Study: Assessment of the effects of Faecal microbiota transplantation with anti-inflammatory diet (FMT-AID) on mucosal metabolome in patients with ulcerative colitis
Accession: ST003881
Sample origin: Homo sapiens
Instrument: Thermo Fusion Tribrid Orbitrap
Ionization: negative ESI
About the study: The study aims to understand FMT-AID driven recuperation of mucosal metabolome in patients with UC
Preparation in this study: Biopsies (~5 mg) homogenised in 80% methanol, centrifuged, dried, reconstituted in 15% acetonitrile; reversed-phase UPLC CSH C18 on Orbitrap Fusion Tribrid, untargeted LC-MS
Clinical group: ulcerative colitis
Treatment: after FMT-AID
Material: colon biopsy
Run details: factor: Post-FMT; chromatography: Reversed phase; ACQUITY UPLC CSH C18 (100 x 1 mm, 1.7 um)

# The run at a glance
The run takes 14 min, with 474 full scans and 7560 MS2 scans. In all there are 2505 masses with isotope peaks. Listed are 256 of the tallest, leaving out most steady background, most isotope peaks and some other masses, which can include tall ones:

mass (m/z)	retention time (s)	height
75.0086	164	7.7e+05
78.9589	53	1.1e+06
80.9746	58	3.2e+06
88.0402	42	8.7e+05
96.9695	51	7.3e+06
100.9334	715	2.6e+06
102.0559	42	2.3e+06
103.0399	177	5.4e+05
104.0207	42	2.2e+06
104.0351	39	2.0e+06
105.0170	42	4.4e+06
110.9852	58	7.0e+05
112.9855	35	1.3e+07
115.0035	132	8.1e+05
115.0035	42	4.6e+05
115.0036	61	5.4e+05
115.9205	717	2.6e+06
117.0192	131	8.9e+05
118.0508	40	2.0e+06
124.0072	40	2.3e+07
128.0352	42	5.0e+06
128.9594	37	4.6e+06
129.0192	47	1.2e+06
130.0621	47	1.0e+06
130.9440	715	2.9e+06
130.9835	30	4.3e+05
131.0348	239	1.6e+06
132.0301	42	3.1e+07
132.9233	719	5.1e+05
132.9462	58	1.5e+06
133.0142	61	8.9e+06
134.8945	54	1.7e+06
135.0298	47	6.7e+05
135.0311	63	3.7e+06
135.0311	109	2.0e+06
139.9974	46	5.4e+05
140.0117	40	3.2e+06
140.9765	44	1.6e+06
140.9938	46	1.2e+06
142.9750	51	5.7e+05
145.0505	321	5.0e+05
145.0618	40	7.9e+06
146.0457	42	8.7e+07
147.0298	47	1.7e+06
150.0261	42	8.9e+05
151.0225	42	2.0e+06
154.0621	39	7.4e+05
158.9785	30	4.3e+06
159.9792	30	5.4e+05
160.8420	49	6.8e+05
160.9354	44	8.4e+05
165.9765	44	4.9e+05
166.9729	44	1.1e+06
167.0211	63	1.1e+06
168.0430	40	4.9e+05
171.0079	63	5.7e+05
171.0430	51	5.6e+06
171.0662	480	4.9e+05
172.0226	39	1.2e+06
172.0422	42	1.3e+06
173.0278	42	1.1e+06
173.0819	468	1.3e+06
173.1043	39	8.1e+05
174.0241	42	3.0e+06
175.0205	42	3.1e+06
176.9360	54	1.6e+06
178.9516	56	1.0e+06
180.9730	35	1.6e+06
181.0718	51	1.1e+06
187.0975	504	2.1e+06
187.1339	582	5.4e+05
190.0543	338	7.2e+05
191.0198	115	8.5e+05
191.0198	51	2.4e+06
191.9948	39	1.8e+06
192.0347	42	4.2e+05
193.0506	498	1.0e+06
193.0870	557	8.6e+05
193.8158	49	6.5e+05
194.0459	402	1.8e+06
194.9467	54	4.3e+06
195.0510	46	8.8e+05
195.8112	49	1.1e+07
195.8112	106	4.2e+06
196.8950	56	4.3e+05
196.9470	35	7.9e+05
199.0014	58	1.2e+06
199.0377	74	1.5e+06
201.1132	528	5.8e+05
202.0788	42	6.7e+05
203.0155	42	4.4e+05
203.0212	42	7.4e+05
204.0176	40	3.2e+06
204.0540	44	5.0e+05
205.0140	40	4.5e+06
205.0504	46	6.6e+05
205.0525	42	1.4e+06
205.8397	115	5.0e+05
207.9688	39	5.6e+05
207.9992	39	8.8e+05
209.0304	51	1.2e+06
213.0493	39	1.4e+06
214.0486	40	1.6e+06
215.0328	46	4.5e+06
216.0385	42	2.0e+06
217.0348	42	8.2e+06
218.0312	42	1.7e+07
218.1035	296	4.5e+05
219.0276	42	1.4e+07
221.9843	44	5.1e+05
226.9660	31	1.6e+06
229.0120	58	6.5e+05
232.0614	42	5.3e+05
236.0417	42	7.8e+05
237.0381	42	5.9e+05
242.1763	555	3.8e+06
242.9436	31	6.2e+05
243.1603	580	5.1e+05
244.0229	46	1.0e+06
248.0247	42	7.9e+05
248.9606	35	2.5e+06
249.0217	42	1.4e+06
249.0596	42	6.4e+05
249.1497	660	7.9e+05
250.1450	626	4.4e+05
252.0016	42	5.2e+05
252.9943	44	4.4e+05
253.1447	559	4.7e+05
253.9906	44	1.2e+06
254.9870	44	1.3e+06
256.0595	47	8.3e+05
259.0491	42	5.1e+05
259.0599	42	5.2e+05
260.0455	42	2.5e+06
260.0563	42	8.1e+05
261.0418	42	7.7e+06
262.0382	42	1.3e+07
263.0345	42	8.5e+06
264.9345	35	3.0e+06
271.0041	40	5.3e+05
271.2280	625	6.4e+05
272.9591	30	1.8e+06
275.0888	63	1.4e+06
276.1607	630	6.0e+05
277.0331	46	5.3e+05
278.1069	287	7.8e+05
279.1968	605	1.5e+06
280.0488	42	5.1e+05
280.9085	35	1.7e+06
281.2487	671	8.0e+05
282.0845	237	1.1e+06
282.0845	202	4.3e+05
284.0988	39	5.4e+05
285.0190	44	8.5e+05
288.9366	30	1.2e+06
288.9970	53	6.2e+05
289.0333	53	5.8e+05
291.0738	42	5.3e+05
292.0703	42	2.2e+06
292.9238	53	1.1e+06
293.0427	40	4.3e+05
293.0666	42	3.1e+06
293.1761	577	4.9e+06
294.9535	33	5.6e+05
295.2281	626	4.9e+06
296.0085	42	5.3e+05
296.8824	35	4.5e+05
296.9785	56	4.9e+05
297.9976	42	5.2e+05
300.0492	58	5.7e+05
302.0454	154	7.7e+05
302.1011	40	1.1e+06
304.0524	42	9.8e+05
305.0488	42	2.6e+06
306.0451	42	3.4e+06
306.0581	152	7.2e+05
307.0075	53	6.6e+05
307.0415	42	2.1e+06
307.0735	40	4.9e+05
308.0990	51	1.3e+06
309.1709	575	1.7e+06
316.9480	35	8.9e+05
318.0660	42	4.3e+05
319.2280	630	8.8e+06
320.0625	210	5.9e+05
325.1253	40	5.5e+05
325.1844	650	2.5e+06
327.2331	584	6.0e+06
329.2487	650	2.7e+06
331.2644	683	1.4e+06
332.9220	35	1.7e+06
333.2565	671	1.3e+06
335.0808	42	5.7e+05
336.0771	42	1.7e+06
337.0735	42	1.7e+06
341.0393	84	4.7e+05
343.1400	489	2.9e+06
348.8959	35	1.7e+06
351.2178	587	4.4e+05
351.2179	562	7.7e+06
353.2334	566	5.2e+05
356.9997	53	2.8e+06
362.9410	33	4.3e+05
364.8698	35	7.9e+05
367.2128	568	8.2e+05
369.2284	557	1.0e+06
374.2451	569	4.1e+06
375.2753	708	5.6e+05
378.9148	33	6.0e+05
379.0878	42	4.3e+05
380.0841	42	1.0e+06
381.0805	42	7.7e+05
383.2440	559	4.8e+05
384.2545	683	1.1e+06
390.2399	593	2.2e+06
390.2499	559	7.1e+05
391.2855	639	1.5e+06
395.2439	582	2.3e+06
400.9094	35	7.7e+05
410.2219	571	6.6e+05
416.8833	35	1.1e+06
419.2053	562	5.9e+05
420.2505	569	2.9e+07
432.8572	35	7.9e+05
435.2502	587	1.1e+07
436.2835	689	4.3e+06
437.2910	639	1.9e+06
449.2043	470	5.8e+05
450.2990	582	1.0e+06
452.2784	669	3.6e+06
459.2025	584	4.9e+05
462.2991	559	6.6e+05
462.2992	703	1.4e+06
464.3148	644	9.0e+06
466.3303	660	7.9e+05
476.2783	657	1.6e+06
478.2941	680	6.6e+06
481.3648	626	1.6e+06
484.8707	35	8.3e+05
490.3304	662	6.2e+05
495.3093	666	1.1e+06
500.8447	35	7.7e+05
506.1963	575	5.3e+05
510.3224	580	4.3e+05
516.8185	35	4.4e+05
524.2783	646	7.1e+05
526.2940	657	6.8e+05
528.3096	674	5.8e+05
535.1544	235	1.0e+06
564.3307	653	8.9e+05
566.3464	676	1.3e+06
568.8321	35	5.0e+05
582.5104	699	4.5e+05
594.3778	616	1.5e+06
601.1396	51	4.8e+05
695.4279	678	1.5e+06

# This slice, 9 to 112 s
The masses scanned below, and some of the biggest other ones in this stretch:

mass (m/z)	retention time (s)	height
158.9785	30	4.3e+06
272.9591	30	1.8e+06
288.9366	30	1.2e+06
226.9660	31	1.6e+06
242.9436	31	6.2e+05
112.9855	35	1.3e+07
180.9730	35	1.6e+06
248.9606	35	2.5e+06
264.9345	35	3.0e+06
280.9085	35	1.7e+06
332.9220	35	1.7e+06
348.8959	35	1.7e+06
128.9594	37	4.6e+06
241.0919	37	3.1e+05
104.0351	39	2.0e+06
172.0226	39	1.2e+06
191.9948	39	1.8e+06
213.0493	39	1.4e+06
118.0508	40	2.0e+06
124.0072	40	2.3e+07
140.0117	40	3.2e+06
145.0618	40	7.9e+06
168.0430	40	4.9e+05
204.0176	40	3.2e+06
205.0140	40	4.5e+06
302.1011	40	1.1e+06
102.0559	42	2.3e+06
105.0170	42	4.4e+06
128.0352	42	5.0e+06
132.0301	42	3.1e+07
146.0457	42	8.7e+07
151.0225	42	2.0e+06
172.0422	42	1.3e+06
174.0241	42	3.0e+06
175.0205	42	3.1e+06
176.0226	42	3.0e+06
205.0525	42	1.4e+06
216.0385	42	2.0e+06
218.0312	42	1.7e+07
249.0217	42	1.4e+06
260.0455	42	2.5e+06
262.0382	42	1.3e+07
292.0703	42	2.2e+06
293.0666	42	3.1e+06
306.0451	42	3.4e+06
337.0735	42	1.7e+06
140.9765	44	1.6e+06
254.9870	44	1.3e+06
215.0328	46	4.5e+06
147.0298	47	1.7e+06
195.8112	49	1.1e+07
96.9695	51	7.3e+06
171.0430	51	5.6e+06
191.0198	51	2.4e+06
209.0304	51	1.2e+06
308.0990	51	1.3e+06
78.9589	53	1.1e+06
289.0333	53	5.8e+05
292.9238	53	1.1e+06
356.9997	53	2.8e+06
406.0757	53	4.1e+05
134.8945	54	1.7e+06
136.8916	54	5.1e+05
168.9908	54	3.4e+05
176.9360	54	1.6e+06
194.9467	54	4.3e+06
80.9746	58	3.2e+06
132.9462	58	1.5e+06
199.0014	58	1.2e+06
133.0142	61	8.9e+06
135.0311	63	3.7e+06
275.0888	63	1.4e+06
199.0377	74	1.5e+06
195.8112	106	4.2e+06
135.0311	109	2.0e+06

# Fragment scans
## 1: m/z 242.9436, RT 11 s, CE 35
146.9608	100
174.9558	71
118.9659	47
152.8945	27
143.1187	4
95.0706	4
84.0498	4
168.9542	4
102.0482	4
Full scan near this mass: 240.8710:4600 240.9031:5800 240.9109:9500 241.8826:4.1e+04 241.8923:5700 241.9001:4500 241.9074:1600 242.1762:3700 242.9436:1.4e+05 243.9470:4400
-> Likely inorganic or metal-containing ion. A better scan would help confirm this.

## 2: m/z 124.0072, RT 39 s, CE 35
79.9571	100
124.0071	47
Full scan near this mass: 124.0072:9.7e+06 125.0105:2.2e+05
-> Best structure, with high confidence: Taurine, NCCS(=O)(=O)O (C2H7NO3S, [M-H]-). Class: Organic sulfonic acids and derivatives.
Possible structures for C2H7NO3S [M-H]- (probability): Taurine, NCCS(=O)(=O)O: 0.94; not listed: 0.06

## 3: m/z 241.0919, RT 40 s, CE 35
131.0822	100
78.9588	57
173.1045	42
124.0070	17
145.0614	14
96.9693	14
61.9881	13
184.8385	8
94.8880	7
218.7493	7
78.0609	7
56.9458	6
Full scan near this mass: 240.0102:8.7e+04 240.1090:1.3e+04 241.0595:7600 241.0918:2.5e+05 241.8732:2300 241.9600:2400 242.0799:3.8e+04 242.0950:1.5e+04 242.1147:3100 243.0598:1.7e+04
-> Composition C7H14N4NaO4-; not identified further. Class: Carboxylic acids and derivatives. This ion alone may not settle the call.
Annotated peaks: 173.1045: C6H13N4O2- (CHNaO2 lost); 145.0614: C5H9N2O3- (C2H5N2NaO lost); 131.0822: C5H11N2O2-

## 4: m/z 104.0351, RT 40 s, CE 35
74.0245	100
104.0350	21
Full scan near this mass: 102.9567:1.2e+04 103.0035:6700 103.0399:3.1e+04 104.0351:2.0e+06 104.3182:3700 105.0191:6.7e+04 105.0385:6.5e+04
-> Best structure, with high confidence: SERINE, NC(CO)C(=O)O (C3H7NO3, [M-H]-). Class: Carboxylic acids and derivatives.
Annotated peaks: 104.0350: C3H6NO3- precursor; 74.0245: C2H4NO2- glycinate
Possible structures for C3H7NO3 [M-H]- (probability): SERINE, NC(CO)C(=O)O: 0.91; not listed: 0.09

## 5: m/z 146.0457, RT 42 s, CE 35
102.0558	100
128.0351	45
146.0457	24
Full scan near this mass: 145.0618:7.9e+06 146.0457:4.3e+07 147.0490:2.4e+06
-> Composition C5H8NO4-; not identified further. Class: Carboxylic acids and derivatives.
Annotated peaks: 146.0457: C5H8NO4- precursor; 128.0351: C5H6NO3- (H2O lost); 102.0558: C4H8NO2- (CO2 lost)

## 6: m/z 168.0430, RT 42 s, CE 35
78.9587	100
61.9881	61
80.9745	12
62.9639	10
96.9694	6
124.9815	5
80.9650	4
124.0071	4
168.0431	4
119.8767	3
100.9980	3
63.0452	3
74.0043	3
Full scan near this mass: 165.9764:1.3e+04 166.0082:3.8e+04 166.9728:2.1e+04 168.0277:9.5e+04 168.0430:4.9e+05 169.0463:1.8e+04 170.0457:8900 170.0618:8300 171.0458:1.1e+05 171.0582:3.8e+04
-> Composition C4H11NO4P-; not identified further. Class: Organic phosphoric acids and derivatives.
Annotated peaks: 168.0431: C4H11NO4P- precursor; 96.9694: H2O4P- (C4H9N lost); 80.9745: H2O3P- (C4H9NO lost); 78.9587: O3P- (C4H11NO lost)

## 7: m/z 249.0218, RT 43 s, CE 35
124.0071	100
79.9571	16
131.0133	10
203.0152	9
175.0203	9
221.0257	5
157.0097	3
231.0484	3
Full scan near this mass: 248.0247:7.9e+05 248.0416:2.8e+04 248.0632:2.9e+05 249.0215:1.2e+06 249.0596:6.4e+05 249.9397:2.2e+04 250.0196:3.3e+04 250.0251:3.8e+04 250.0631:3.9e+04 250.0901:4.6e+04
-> Elutes with scan 2, and the two masses fit one molecule, C2H7NO3S, as [M-H]- there and [2M-H]- here. So this ion is probably C4H13N2O6S2-.
Annotated peaks: 124.0071: C2H6NO3S-

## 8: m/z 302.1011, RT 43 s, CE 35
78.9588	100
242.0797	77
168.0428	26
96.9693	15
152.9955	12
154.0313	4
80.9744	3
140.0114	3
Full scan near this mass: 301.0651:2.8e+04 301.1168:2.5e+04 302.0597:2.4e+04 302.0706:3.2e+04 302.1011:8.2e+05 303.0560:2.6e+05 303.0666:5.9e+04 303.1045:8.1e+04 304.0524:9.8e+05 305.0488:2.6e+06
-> Composition C9H21NO8P-; not identified further. Class: Organic phosphoric acids and derivatives.
Annotated peaks: 242.0797: C7H17NO6P- (C2H4O2 lost); 168.0428: C4H11NO4P-; 152.9955: C3H6O5P-; 96.9693: H2O4P-; 78.9588: O3P-
Possible structures (probability): Glycero-3-phosphocholine, C[N+](C)(C)CCOP(=O)([O-])OCC(O)CO as [M+HCOO]-: 0.28; CN(C)CCOP(=O)(O)OCC(O)CO as [M+CH3COO]-: 0.09; beta-glycerylphosphocholine, C[N+](C)(C)CCOP(=O)([O-])OC(CO)CO as [M+HCOO]-: 0.05; not listed: 0.58

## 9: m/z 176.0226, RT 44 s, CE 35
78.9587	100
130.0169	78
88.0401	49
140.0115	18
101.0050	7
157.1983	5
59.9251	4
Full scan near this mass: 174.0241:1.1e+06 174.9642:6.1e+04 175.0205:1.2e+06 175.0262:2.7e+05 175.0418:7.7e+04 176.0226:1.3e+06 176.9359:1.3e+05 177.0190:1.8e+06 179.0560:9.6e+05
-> Neutral losses: CH2O2 to 130.0169. Formula candidates: C4H7N3O3P- 0.55. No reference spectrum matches.

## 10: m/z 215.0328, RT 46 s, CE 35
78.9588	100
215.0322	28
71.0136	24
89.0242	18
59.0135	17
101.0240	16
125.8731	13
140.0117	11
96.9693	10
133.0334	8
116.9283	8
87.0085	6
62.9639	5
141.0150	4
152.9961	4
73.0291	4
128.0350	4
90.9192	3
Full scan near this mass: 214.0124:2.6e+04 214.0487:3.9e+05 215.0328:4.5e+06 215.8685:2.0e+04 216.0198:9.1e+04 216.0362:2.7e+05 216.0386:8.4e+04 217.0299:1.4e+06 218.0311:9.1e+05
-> Likely formula C5H13O7P ([M-H]-, ion C5H12O7P-).
Annotated peaks: 215.0322: C5H12O7P- precursor; 152.9961: C3H6O5P- (C2H6O2 lost); 101.0240: C4H5O3-; 96.9693: H2O4P-; 89.0242: C3H5O3-; 87.0085: C3H3O3-; 78.9588: O3P-; 71.0136: C3H3O2-; 59.0135: C2H3O2-

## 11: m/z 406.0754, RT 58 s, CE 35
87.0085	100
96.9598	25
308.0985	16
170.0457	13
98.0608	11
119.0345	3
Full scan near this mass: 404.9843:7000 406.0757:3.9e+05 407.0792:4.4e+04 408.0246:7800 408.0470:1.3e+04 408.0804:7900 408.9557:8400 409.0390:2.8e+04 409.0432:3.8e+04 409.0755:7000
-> C11H21NO13P- fits the precursor's mass; [M-H]- of C11H22NO13P. Structure not assigned.
Annotated peaks: 308.0985: C11H18NO9- (H3PO4 lost); 170.0457: C7H8NO4-; 98.0608: C5H8NO-; 87.0085: C3H3O3-

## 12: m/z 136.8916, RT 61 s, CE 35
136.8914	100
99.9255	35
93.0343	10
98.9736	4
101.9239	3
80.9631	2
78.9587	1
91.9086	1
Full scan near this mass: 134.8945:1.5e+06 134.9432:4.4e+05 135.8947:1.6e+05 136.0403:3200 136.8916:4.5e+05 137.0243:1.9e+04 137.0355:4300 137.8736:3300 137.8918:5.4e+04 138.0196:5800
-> Likely inorganic or metal-containing ion.

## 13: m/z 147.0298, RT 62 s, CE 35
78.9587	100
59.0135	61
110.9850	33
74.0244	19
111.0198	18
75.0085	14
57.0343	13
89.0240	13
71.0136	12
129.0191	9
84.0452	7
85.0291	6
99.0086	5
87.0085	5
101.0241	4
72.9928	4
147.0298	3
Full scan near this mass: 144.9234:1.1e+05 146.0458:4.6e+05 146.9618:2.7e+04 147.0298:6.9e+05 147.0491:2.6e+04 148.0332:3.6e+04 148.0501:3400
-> Composition C5H7O5-; not identified further. Some main peaks are unassigned, so the spectrum may be mixed.

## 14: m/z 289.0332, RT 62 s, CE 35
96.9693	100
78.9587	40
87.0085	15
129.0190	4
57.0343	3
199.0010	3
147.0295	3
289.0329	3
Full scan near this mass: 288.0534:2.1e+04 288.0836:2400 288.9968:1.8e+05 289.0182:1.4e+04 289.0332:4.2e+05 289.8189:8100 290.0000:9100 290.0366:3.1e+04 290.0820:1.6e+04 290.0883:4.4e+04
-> [M-H]- of C7H15O10P; best candidate, uncertain: Sedoheptulose 7-phosphate, O=C(CO)C(O)C(O)C(O)C(O)COP(=O)(O)O. Class: Organooxygen compounds.
Annotated peaks: 289.0329: C7H14O10P- precursor; 129.0190: C5H5O4-; 96.9693: H2O4P-; 87.0085: C3H3O3-; 78.9587: O3P-
Possible structures for C7H15O10P [M-H]- (probability): Sedoheptulose 7-phosphate, O=C(CO)C(O)C(O)C(O)C(O)COP(=O)(O)O: 0.56; O=P(O)(O)OCC1OC(O)(CO)C(O)C(O)C1O: 0.05; not listed: 0.39

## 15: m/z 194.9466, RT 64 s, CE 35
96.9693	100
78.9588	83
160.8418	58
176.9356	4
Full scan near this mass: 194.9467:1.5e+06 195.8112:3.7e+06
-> Likely inorganic or metal-containing ion. The spectrum may be mixed.

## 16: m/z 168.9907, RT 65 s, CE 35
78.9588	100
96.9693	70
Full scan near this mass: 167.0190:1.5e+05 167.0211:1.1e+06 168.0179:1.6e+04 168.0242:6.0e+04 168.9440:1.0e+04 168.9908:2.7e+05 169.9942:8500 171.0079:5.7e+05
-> [M-H]- of C3H7O6P; best candidate, uncertain: Glyceraldehyde 3-phosphate, O=CC(O)COP(=O)(O)O.
Annotated peaks: 96.9693: H2O4P- (C3H4O2 lost); 78.9588: O3P- (C3H6O3 lost)
Possible structures for C3H7O6P [M-H]- (probability): Glyceraldehyde 3-phosphate, O=CC(O)COP(=O)(O)O: 0.61; not listed: 0.39

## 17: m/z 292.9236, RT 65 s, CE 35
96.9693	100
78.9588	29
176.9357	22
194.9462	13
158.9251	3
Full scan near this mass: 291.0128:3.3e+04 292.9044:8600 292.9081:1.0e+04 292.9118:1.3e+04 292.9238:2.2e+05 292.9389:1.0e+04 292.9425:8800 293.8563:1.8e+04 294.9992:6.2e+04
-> Likely inorganic or metal-containing ion. The spectrum may be mixed.

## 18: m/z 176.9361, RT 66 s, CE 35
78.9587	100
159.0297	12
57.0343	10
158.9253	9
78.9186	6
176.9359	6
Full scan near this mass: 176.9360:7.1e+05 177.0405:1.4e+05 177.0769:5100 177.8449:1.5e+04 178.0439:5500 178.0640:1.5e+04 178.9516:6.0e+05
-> Likely inorganic or metal-containing ion. A better scan would help confirm this.

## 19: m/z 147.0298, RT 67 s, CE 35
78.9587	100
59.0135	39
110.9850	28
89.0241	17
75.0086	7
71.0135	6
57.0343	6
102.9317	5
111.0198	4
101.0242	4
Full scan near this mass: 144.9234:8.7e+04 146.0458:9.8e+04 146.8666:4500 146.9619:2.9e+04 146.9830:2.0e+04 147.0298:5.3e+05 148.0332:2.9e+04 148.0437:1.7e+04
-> Composition C5H7O5-; not identified further. Some main peaks are unassigned, so the spectrum may be mixed.

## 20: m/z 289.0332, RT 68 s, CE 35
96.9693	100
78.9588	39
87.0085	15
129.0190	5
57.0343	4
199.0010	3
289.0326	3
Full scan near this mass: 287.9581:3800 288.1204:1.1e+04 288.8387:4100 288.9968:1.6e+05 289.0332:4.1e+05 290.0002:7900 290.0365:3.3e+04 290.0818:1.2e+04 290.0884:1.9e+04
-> [M-H]- of C7H15O10P; best candidate, uncertain: Sedoheptulose 7-phosphate, O=C(CO)C(O)C(O)C(O)C(O)COP(=O)(O)O. Class: Organooxygen compounds.
Annotated peaks: 289.0326: C7H14O10P- precursor; 129.0190: C5H5O4-; 96.9693: H2O4P-; 87.0085: C3H3O3-; 78.9588: O3P-
Possible structures for C7H15O10P [M-H]- (probability): Sedoheptulose 7-phosphate, O=C(CO)C(O)C(O)C(O)C(O)COP(=O)(O)O: 0.55; O=P(O)(O)OCC1OC(O)(CO)C(O)C(O)C1O: 0.05; not listed: 0.40

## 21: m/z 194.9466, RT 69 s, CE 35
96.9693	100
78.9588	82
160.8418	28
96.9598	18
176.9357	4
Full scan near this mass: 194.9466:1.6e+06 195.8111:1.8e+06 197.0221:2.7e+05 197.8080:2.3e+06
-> Likely inorganic or metal-containing ion.

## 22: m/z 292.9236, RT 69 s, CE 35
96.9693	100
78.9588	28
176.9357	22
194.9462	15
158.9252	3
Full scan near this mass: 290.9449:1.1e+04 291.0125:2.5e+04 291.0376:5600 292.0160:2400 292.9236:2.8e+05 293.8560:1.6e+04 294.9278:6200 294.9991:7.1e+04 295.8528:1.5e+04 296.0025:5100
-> Likely inorganic or metal-containing ion.

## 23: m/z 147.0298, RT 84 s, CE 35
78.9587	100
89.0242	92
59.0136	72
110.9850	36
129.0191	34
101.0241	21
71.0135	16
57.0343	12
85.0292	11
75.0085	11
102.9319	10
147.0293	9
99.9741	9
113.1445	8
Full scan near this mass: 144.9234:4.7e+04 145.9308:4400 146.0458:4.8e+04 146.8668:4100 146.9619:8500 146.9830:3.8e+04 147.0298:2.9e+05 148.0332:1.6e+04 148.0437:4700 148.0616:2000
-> Composition C5H7O5-; not identified further.
Annotated peaks: 147.0293: C5H7O5- precursor; 129.0191: C5H5O4- (H2O lost); 101.0241: C4H5O3- (CH2O2 lost); 89.0242: C3H5O3- (C2H2O2 lost); 85.0292: C4H5O2- (CH2O3 lost); 75.0085: C2H3O3- (C3H4O2 lost); 71.0135: C3H3O2- (C2H4O3 lost); 59.0136: C2H3O2- (C3H4O3 lost); 57.0343: C3H5O- (C2H2O4 lost)

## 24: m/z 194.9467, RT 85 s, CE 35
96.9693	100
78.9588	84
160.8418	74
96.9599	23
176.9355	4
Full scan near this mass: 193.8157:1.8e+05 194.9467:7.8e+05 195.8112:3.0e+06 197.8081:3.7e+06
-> Likely inorganic or metal-containing ion.

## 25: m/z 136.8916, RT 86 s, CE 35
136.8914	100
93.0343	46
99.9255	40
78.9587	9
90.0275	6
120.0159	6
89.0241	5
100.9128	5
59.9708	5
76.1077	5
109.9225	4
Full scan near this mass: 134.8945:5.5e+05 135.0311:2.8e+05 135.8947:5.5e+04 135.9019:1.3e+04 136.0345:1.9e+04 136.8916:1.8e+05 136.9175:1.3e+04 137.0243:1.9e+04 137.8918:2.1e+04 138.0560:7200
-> Likely inorganic or metal-containing ion.

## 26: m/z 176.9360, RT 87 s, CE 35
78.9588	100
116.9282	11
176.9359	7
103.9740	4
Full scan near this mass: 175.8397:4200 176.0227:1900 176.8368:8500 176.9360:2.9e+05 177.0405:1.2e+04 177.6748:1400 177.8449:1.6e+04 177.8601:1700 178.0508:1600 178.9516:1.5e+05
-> Likely inorganic or metal-containing ion. A better scan would help confirm this.

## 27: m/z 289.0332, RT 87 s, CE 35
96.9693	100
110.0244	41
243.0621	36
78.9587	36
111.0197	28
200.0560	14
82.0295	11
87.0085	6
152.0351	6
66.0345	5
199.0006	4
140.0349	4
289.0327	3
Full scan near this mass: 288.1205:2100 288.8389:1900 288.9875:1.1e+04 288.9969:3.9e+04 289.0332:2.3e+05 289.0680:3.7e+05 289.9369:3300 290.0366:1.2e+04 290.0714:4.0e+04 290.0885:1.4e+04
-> Likely formula C7H15O10P ([M-H]-, ion C7H14O10P-). Class: Organooxygen compounds.
Annotated peaks: 289.0327: C7H14O10P- precursor; 199.0006: C4H8O7P- (C3H6O3 lost); 96.9693: H2O4P-; 87.0085: C3H3O3-; 78.9587: O3P-

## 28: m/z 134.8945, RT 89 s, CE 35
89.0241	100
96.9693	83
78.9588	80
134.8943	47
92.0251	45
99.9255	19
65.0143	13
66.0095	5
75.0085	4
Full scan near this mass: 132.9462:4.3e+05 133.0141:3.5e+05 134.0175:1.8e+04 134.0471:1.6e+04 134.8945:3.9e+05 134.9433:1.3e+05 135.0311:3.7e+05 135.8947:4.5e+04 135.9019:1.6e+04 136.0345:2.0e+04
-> Likely inorganic or metal-containing ion. A better scan would help confirm this. The spectrum may be mixed.

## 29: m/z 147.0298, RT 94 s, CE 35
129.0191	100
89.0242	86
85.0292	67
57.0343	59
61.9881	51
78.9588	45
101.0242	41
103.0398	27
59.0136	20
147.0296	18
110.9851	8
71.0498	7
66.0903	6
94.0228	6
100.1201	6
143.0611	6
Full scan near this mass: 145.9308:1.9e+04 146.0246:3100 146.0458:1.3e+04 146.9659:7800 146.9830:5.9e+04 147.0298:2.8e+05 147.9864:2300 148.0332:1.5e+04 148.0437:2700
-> Composition C5H7O5-; not identified further.
Annotated peaks: 147.0296: C5H7O5- precursor; 129.0191: C5H5O4- (H2O lost); 103.0398: C4H7O3- (CO2 lost); 101.0242: C4H5O3- (CH2O2 lost); 89.0242: C3H5O3- (C2H2O2 lost); 85.0292: C4H5O2- (CH2O3 lost); 59.0136: C2H3O2- (C3H4O3 lost); 57.0343: C3H5O- (C2H2O4 lost)

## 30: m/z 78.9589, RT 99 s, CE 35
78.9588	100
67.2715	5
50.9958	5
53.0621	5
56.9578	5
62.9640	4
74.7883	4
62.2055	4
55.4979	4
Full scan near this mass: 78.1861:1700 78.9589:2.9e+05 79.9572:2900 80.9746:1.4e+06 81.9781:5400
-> Composition O3P-; not identified further. May be an in-source fragment.

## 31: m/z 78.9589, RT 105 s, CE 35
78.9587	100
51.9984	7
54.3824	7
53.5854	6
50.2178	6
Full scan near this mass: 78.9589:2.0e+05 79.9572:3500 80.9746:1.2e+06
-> Composition O3P-; not identified further. May be an in-source fragment.

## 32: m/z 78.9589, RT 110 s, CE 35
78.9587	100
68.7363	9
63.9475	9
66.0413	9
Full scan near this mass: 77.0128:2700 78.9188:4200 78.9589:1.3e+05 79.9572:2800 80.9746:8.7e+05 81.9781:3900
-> Composition O3P-; not identified further. May be an in-source fragment.

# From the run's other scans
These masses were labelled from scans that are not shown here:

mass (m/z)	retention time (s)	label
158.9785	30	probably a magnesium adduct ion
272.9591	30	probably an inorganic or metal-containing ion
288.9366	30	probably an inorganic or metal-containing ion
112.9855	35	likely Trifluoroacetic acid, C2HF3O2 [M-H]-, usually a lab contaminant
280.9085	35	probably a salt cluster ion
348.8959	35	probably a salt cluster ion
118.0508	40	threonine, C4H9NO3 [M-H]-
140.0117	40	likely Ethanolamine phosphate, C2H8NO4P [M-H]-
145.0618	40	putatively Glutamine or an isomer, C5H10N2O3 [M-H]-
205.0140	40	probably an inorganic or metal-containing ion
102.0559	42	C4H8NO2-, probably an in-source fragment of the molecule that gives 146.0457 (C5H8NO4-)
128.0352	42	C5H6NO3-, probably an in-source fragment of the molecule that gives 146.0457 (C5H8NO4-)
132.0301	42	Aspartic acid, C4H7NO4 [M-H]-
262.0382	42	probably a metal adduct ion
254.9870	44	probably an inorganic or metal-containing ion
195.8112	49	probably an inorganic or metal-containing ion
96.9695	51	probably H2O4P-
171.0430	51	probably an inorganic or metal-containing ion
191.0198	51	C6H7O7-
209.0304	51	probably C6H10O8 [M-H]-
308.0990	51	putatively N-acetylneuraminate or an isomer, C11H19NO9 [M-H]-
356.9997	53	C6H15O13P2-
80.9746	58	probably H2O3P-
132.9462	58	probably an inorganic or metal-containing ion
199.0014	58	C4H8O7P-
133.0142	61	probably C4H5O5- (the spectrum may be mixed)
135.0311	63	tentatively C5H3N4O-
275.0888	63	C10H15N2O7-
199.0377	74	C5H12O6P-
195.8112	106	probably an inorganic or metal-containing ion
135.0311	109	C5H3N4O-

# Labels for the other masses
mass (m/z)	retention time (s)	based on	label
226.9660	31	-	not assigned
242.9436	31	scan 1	probably an inorganic or metal-containing ion
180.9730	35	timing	probably [M-H+HCOONa]- of the molecule that gives 112.9855 (likely Trifluoroacetic acid), usually a lab contaminant
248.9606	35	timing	probably [2M+Na-2H]- of the molecule that gives 112.9855 (likely Trifluoroacetic acid), usually a lab contaminant
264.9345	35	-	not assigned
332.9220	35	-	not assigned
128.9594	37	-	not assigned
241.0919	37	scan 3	probably C7H14N4NaO4-
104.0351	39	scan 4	SERINE, C3H7NO3 [M-H]-
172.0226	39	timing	probably [M-H+HCOONa]- of the molecule that gives 104.0351 (SERINE)
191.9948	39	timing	probably [M-H+HCOONa]- of the molecule that gives 124.0072 (Taurine)
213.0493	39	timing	probably [M-H+HCOONa]- of the molecule that gives 145.0618 (putatively Glutamine or an isomer)
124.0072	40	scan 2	Taurine, C2H7NO3S [M-H]-
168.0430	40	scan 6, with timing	C4H11NO4P-, probably an in-source fragment of the molecule that gives 302.1011 (C9H21NO8P-)
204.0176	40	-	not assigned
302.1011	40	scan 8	C9H21NO8P-
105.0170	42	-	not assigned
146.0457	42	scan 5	C5H8NO4-
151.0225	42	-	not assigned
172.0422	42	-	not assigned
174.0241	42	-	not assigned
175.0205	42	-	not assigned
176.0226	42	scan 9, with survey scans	probably an isotope peak of 174.0241
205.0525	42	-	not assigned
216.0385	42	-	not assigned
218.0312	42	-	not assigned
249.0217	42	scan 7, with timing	probably [2M-H]- of the molecule that gives 124.0072 (Taurine)
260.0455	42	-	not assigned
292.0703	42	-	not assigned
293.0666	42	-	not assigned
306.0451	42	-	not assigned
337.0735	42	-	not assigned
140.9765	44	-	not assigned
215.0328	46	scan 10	probably C5H13O7P [M-H]-
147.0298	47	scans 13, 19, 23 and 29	probably C5H7O5- (the spectrum may be mixed)
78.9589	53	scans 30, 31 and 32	probably O3P-
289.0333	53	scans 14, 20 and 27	tentatively Sedoheptulose 7-phosphate, C7H15O10P [M-H]-
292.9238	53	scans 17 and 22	probably an inorganic or metal-containing ion
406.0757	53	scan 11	probably C11H22NO13P [M-H]-
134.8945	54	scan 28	probably an inorganic or metal-containing ion
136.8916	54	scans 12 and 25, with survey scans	probably an isotope peak of 134.8945
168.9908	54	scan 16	tentatively Glyceraldehyde 3-phosphate, C3H7O6P [M-H]-
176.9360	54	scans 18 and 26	probably an inorganic or metal-containing ion
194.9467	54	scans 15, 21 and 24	probably an inorganic or metal-containing ion

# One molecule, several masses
- At 35 s, 3 masses probably come from one molecule, likely Trifluoroacetic acid (C2HF3O2), usually a lab contaminant: 112.9855 [M-H]-, 180.9730 [M-H+HCOONa]- and 248.9606 [2M+Na-2H]-.
- At 39 s, 2 masses probably come from one molecule, SERINE (C3H7NO3): 104.0351 [M-H]- and 172.0226 [M-H+HCOONa]-.
- At 40 s, 3 masses probably come from one molecule, Taurine (C2H7NO3S): 124.0072 [M-H]-, 191.9948 [M-H+HCOONa]- and 249.0217 [2M-H]-.
- At 40 s, 2 masses probably come from one molecule, putatively Glutamine or an isomer (C5H10N2O3): 145.0618 [M-H]- and 213.0493 [M-H+HCOONa]-.